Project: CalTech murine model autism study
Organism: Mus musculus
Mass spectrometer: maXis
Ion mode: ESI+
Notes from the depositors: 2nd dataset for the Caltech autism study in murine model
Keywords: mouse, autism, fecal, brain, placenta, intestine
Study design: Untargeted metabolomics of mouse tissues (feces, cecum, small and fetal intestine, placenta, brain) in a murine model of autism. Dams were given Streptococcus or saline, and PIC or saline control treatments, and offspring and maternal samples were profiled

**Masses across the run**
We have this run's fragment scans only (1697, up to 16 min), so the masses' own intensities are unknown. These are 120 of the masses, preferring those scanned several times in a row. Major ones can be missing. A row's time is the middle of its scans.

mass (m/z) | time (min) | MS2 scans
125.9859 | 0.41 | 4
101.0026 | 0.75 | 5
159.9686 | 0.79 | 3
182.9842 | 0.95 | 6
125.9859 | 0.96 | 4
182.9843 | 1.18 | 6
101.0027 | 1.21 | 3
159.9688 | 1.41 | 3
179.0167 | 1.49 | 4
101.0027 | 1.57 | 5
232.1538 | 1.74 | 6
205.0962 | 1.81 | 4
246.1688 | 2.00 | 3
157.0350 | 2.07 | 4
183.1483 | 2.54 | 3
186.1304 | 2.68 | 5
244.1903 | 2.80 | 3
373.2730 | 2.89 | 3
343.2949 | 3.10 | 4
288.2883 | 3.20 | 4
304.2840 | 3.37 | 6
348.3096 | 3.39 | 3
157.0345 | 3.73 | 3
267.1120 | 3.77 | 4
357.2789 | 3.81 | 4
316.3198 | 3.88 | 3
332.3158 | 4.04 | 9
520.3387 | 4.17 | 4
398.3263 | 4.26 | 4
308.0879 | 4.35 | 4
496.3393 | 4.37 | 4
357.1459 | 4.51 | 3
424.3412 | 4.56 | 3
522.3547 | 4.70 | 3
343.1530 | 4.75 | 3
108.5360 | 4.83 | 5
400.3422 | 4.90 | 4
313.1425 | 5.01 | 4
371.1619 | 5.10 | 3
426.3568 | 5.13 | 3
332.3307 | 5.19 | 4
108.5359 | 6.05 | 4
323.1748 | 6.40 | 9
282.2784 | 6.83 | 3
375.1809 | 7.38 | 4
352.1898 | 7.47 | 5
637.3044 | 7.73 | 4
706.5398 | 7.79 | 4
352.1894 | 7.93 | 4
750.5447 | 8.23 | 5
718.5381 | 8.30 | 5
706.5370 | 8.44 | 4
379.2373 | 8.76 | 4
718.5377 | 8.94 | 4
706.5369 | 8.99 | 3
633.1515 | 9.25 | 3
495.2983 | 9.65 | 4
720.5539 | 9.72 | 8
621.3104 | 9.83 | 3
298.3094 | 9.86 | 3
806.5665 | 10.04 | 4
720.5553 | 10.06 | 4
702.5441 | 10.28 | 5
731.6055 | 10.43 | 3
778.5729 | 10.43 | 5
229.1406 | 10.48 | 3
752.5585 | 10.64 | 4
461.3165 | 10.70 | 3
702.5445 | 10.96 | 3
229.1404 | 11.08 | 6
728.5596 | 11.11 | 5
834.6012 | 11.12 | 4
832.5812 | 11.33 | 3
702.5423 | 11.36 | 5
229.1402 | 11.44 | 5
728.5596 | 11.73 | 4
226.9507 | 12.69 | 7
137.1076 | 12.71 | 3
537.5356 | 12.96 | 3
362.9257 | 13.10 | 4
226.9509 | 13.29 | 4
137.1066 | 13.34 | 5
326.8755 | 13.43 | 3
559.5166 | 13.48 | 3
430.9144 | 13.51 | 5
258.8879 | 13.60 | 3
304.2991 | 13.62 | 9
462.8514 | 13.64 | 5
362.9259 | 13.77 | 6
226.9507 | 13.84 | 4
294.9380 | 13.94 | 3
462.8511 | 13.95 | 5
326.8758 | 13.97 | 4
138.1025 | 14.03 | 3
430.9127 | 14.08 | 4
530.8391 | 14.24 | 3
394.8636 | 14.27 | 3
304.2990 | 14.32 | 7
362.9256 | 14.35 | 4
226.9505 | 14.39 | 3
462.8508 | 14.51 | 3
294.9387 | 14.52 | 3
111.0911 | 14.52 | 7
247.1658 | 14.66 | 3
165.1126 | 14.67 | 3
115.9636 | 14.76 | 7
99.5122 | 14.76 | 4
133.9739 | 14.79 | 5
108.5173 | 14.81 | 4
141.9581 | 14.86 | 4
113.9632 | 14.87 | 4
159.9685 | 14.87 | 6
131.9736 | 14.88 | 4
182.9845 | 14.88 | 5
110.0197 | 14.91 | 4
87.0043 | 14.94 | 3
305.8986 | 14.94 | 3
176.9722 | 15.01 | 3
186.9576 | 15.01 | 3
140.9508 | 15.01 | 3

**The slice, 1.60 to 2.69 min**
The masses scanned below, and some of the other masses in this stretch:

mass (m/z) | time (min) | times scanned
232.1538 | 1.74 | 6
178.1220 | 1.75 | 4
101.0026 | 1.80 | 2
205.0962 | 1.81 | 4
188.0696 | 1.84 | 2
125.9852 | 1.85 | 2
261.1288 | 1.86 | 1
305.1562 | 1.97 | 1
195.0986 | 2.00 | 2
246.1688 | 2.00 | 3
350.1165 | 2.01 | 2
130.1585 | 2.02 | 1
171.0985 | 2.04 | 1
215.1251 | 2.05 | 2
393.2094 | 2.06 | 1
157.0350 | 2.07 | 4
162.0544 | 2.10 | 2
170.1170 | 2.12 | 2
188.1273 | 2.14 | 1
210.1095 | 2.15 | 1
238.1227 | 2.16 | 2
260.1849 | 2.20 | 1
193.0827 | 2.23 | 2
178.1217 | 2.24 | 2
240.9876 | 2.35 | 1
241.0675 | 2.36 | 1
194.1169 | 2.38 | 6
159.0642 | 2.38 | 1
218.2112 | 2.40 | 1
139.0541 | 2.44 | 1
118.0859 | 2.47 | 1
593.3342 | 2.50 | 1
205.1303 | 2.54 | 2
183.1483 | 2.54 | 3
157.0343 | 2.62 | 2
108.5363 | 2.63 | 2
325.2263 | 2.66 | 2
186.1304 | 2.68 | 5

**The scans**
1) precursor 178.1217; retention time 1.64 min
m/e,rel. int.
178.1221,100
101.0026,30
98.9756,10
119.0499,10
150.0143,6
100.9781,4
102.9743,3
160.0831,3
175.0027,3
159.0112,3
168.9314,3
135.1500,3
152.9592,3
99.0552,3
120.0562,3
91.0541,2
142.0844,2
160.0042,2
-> Best ion formula, uncertain: C11H16NO+. A better scan would help confirm this.

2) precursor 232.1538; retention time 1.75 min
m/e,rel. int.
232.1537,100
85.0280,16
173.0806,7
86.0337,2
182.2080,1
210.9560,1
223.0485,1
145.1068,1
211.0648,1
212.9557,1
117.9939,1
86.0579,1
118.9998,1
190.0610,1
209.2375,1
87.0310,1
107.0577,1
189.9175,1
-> The ion is C11H22NO4+. Likely class: Fatty Acyls.
Annotated peaks: 85.0280 C4H5O2+; 173.0806 C8H13O4+ (loss of C3H9N); 232.1537 C11H22NO4+ (precursor)

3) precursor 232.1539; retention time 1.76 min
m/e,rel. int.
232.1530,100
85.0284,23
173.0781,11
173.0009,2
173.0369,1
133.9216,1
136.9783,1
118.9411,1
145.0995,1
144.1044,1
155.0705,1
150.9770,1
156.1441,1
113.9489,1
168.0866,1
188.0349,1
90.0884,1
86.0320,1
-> The ion is C11H22NO4+.
Annotated peaks: 85.0284 C4H5O2+; 155.0705 C8H11O3+; 232.1530 C11H22NO4+ (precursor)

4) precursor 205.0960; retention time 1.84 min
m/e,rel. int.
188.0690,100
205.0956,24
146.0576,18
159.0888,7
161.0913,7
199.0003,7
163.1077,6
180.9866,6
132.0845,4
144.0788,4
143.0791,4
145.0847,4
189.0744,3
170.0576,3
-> [M+H]+ of C11H12N2O2; best candidate, uncertain: 2-(1H-indol-3-ylmethylamino)acetic acid, O=C(O)CNCc1c[nH]c2ccccc12. A better scan would help confirm this.
Candidates for C11H12N2O2 [M+H]+, with the chance of each: 0.50 2-(1H-indol-3-ylmethylamino)acetic acid, O=C(O)CNCc1c[nH]c2ccccc12; 0.09 Tryptophan, NC(Cc1c[nH]c2ccccc12)C(=O)O; 0.41 not listed
Annotated peaks: 188.0690 C11H10NO2+ (loss of NH3); 205.0956 C11H13N2O2+ (precursor)

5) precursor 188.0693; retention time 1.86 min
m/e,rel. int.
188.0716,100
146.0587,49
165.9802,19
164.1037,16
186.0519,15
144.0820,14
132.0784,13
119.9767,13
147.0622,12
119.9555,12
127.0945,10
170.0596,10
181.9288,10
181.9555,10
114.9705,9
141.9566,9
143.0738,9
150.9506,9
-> Appears at about the same time as scan 4, and the two masses fit one molecule, C11H12N2O2, as [M+H]+ there and [M+H-NH3]+ here. The ion is then C11H10NO2+.

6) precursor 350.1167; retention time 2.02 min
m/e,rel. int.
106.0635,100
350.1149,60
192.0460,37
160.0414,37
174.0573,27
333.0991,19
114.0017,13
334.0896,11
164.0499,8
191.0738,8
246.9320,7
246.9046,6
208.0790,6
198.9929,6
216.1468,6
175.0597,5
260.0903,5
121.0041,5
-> [M+H]+ of C16H19N3O4S. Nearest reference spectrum Ampicillin, CC1(C)SC2C(NC(=O)C(N)c3ccccc3)C(=O)N2C1C(=O)O; the fit is partial, so an isomer is as likely. Class: Organoheterocyclic compounds > Lactams.
Annotated peaks: 114.0017 C4H4NOS+; 160.0414 C6H10NO2S+; 174.0573 C7H12NO2S+; 192.0460 C10H10NOS+; 350.1149 C16H20N3O4S+ (precursor)

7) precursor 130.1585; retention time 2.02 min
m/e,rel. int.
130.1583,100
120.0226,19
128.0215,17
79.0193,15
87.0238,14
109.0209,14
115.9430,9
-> Best ion formula, uncertain: C8H20N+.

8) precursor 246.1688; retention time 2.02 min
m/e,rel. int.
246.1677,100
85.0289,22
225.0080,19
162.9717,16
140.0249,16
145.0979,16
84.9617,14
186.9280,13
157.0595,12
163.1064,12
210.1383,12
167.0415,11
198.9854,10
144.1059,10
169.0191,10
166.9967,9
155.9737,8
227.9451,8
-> The ion is C12H24NO4+. A better scan would help confirm this. Much of the strong signal is not assigned to this ion.

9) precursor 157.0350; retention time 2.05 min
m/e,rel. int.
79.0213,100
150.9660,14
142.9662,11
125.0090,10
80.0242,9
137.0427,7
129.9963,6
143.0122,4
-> The ion is C4H13O2S2+.
Annotated peaks: 79.0213 C2H7OS+ (loss of C2H6OS); 125.0090 C3H9OS2+ (loss of CH4O)

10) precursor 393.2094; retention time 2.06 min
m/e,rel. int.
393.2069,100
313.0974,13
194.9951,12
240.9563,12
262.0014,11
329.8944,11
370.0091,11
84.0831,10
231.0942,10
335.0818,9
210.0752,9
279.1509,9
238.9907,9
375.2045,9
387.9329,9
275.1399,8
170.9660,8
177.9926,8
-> The ion is C16H34NaO9+. Another ion of the same compound would help confirm this.

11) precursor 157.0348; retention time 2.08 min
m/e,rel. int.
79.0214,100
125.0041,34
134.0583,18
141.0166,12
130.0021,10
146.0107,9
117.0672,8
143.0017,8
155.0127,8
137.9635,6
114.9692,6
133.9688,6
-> The ion is C4H13O2S2+. A better scan would help confirm this.
Annotated peaks: 79.0214 C2H7OS+ (loss of C2H6OS)

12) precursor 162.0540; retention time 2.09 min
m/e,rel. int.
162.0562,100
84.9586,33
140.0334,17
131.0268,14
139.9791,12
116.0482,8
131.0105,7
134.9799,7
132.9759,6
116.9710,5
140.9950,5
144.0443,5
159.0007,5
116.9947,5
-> Neutral losses: H2O to 144.0443, CH5N to 131.0105, CH2O2 to 116.0482.

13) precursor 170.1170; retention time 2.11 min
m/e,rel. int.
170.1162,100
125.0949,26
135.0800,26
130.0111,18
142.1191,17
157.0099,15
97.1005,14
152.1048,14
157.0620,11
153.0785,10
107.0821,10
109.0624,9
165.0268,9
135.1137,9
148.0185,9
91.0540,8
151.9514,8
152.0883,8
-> The ion is C9H16NO2+.

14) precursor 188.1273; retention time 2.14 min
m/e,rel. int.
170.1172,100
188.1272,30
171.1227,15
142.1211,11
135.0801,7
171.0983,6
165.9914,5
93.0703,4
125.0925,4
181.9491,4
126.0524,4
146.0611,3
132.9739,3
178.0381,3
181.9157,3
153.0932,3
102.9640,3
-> C9H18NO3+; most likely C9H17NO3 as [M+H]+. No structure assigned. A better scan would help confirm this.
Annotated peaks: 93.0703 C7H9+; 135.0801 C9H11O+ (loss of 2 H2O + NH3); 142.1211 C8H16NO+ (loss of CH2O2); 170.1172 C9H16NO2+ (loss of H2O); 188.1272 C9H18NO3+ (precursor)

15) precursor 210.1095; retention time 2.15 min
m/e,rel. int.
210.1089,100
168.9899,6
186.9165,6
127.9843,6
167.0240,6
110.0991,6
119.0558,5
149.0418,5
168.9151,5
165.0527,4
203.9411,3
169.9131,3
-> Elutes with scan 14, and the two masses fit one molecule, C9H17NO3, as [M+H]+ there and [M+Na]+ here. That would make the ion C9H17NNaO3+.

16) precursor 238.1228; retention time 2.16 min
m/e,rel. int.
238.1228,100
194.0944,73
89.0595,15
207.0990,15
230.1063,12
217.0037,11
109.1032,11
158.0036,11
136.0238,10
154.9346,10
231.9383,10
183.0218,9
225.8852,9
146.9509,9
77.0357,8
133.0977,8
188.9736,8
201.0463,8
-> Best ion formula, uncertain: C16H16NO+. A better scan would help confirm this.

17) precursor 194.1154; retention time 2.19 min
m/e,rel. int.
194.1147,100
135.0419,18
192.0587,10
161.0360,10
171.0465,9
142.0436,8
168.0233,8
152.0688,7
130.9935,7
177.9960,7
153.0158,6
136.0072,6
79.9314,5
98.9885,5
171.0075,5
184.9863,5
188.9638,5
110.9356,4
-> Neutral losses: C3H6 to 152.0688, C3H9N to 135.0419.

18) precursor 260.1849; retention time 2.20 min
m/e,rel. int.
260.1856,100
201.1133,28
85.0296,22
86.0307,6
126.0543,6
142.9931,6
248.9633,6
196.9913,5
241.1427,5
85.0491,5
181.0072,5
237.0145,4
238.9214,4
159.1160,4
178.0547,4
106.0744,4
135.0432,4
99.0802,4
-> Best ion formula, uncertain: C13H26NO4+.

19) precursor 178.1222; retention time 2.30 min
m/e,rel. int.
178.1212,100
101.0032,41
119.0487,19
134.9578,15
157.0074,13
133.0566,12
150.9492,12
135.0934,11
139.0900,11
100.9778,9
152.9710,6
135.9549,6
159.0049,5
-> Best ion formula, uncertain: C11H16NO+. A better scan would help confirm this.

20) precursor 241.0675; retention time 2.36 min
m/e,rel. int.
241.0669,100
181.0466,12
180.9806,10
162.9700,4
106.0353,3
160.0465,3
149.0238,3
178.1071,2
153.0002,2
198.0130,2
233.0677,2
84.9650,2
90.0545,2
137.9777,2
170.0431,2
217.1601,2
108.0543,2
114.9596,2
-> Best ion formula, uncertain: C9H14NaO6+.

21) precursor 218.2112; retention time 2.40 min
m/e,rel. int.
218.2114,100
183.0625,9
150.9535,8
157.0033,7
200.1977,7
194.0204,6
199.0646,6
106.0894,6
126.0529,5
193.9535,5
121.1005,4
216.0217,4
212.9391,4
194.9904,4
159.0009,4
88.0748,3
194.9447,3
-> Best ion formula, uncertain: C12H28NO2+. A better scan would help confirm this.

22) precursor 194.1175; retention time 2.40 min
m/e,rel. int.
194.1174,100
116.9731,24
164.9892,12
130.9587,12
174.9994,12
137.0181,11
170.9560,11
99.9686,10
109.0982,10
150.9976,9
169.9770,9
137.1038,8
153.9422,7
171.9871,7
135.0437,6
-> Best ion formula, uncertain: C11H16NO2+.

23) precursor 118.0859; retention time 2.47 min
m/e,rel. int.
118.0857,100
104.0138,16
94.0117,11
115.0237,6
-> Best ion formula, uncertain: C5H12NO2+.

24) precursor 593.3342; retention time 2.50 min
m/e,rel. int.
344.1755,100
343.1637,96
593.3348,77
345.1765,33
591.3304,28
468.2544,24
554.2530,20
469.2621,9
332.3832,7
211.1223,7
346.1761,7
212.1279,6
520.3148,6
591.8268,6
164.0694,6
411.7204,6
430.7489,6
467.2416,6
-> Best ion formula, uncertain: C33H45N4O6+. Likely class: Tetrapyrroles and derivatives.
Candidates for C33H44N4O6 [M+H]+, with the chance of each: 0.50 Urobilinogen, CCC1=C(C)C(Cc2[nH]c(Cc3[nH]c(CC4NC(=O)C(C)=C4CC)c(C)c3CCC(=O)O)c(CCC(=O)O)c2C)NC1=O; 0.50 not listed
Annotated peaks: 164.0694 C9H10NO2+; 211.1223 C14H15N2+; 212.1279 C11H18NO3+; 343.1637 C19H23N2O4+; 344.1755 C22H22N3O+; 346.1761 C18H24N3O4+; 467.2416 C28H35O6+; 468.2544 C31H34NO3+; 520.3148 C31H42N3O4+ (loss of C2H3NO2)

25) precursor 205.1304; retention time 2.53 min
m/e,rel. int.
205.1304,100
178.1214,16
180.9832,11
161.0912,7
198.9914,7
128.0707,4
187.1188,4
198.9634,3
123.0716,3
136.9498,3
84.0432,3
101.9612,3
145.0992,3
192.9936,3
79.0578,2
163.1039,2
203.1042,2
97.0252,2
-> The ion is C10H18N2NaO+. A better scan would help confirm this.

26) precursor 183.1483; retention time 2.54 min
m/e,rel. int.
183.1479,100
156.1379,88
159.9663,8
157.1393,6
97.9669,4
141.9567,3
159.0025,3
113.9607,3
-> C10H19N2O+; most likely C10H18N2O as [M+H]+. No structure assigned. A better scan would help confirm this.
Annotated peaks: 156.1379 C9H18NO+ (loss of HCN); 183.1479 C10H19N2O+ (precursor)

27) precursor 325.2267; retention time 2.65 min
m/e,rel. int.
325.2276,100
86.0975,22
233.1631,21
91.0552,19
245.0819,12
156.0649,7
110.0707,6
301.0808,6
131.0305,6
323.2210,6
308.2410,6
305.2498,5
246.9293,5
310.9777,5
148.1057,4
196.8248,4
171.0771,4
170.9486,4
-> The ion is C21H29N2O+.

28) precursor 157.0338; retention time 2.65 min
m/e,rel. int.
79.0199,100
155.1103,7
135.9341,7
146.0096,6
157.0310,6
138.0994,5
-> Best ion formula, uncertain: C4H13O2S2+. A better scan would help confirm this.
Annotated peaks: 79.0199 C2H7OS+ (loss of C2H6OS)

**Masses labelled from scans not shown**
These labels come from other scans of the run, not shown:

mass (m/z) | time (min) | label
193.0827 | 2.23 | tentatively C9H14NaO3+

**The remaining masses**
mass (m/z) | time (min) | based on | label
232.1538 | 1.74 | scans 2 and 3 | C11H22NO4+
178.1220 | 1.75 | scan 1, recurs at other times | tentatively C11H16NO+ (perhaps background, or a peak's tail)
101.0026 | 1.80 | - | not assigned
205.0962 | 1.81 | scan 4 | tentatively 2-(1H-indol-3-ylmethylamino)acetic acid, C11H12N2O2 [M+H]+
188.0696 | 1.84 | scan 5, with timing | probably [M+H-NH3]+ of the molecule that gives 205.0962 (tentatively 2-(1H-indol-3-ylmethylamino)acetic acid)
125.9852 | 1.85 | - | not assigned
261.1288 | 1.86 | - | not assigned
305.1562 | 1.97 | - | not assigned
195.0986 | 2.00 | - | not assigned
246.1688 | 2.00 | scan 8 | probably C12H24NO4+ (the spectrum may be mixed)
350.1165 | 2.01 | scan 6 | tentatively Ampicillin or an isomer, C16H19N3O4S [M+H]+
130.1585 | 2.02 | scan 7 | tentatively C8H20N+
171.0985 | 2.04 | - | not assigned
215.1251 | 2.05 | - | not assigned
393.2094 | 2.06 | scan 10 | probably C16H34NaO9+
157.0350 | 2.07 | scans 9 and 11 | C4H13O2S2+
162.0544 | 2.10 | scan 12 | not assigned
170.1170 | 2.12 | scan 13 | probably C9H16NO2+
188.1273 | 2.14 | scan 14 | probably C9H17NO3 [M+H]+
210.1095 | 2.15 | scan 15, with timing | probably [M+Na]+ of the molecule that gives 188.1273 (C9H17NO3)
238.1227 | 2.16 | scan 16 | tentatively C16H16NO+
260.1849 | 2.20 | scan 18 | tentatively C13H26NO4+
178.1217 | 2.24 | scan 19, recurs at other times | tentatively C11H16NO+ (perhaps background, or a peak's tail)
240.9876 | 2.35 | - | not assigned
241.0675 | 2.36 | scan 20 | tentatively C9H14NaO6+
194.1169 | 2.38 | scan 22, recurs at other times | tentatively C11H16NO2+ (perhaps background, or a peak's tail)
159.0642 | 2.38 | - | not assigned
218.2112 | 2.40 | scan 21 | tentatively C12H28NO2+
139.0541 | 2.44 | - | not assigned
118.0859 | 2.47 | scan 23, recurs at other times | tentatively C5H12NO2+ (perhaps background, or a peak's tail)
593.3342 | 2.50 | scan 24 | tentatively C33H45N4O6+
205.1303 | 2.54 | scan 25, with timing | probably [M+Na]+ of the molecule that gives 183.1483 (C10H18N2O)
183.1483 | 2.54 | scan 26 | probably C10H18N2O [M+H]+
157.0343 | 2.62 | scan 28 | tentatively C4H13O2S2+
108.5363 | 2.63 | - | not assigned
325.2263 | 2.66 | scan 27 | probably C21H29N2O+
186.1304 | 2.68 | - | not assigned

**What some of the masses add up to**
- At 1.81 min, 2 masses probably come from one molecule, tentatively 2-(1H-indol-3-ylmethylamino)acetic acid (C11H12N2O2): 205.0962 [M+H]+ and 188.0696 [M+H-NH3]+.
- At 2.14 min, 2 masses probably come from one molecule, C9H17NO3: 188.1273 [M+H]+ and 210.1095 [M+Na]+.
- At 2.54 min, 2 masses probably come from one molecule, C10H18N2O: 183.1483 [M+H]+ and 205.1303 [M+Na]+.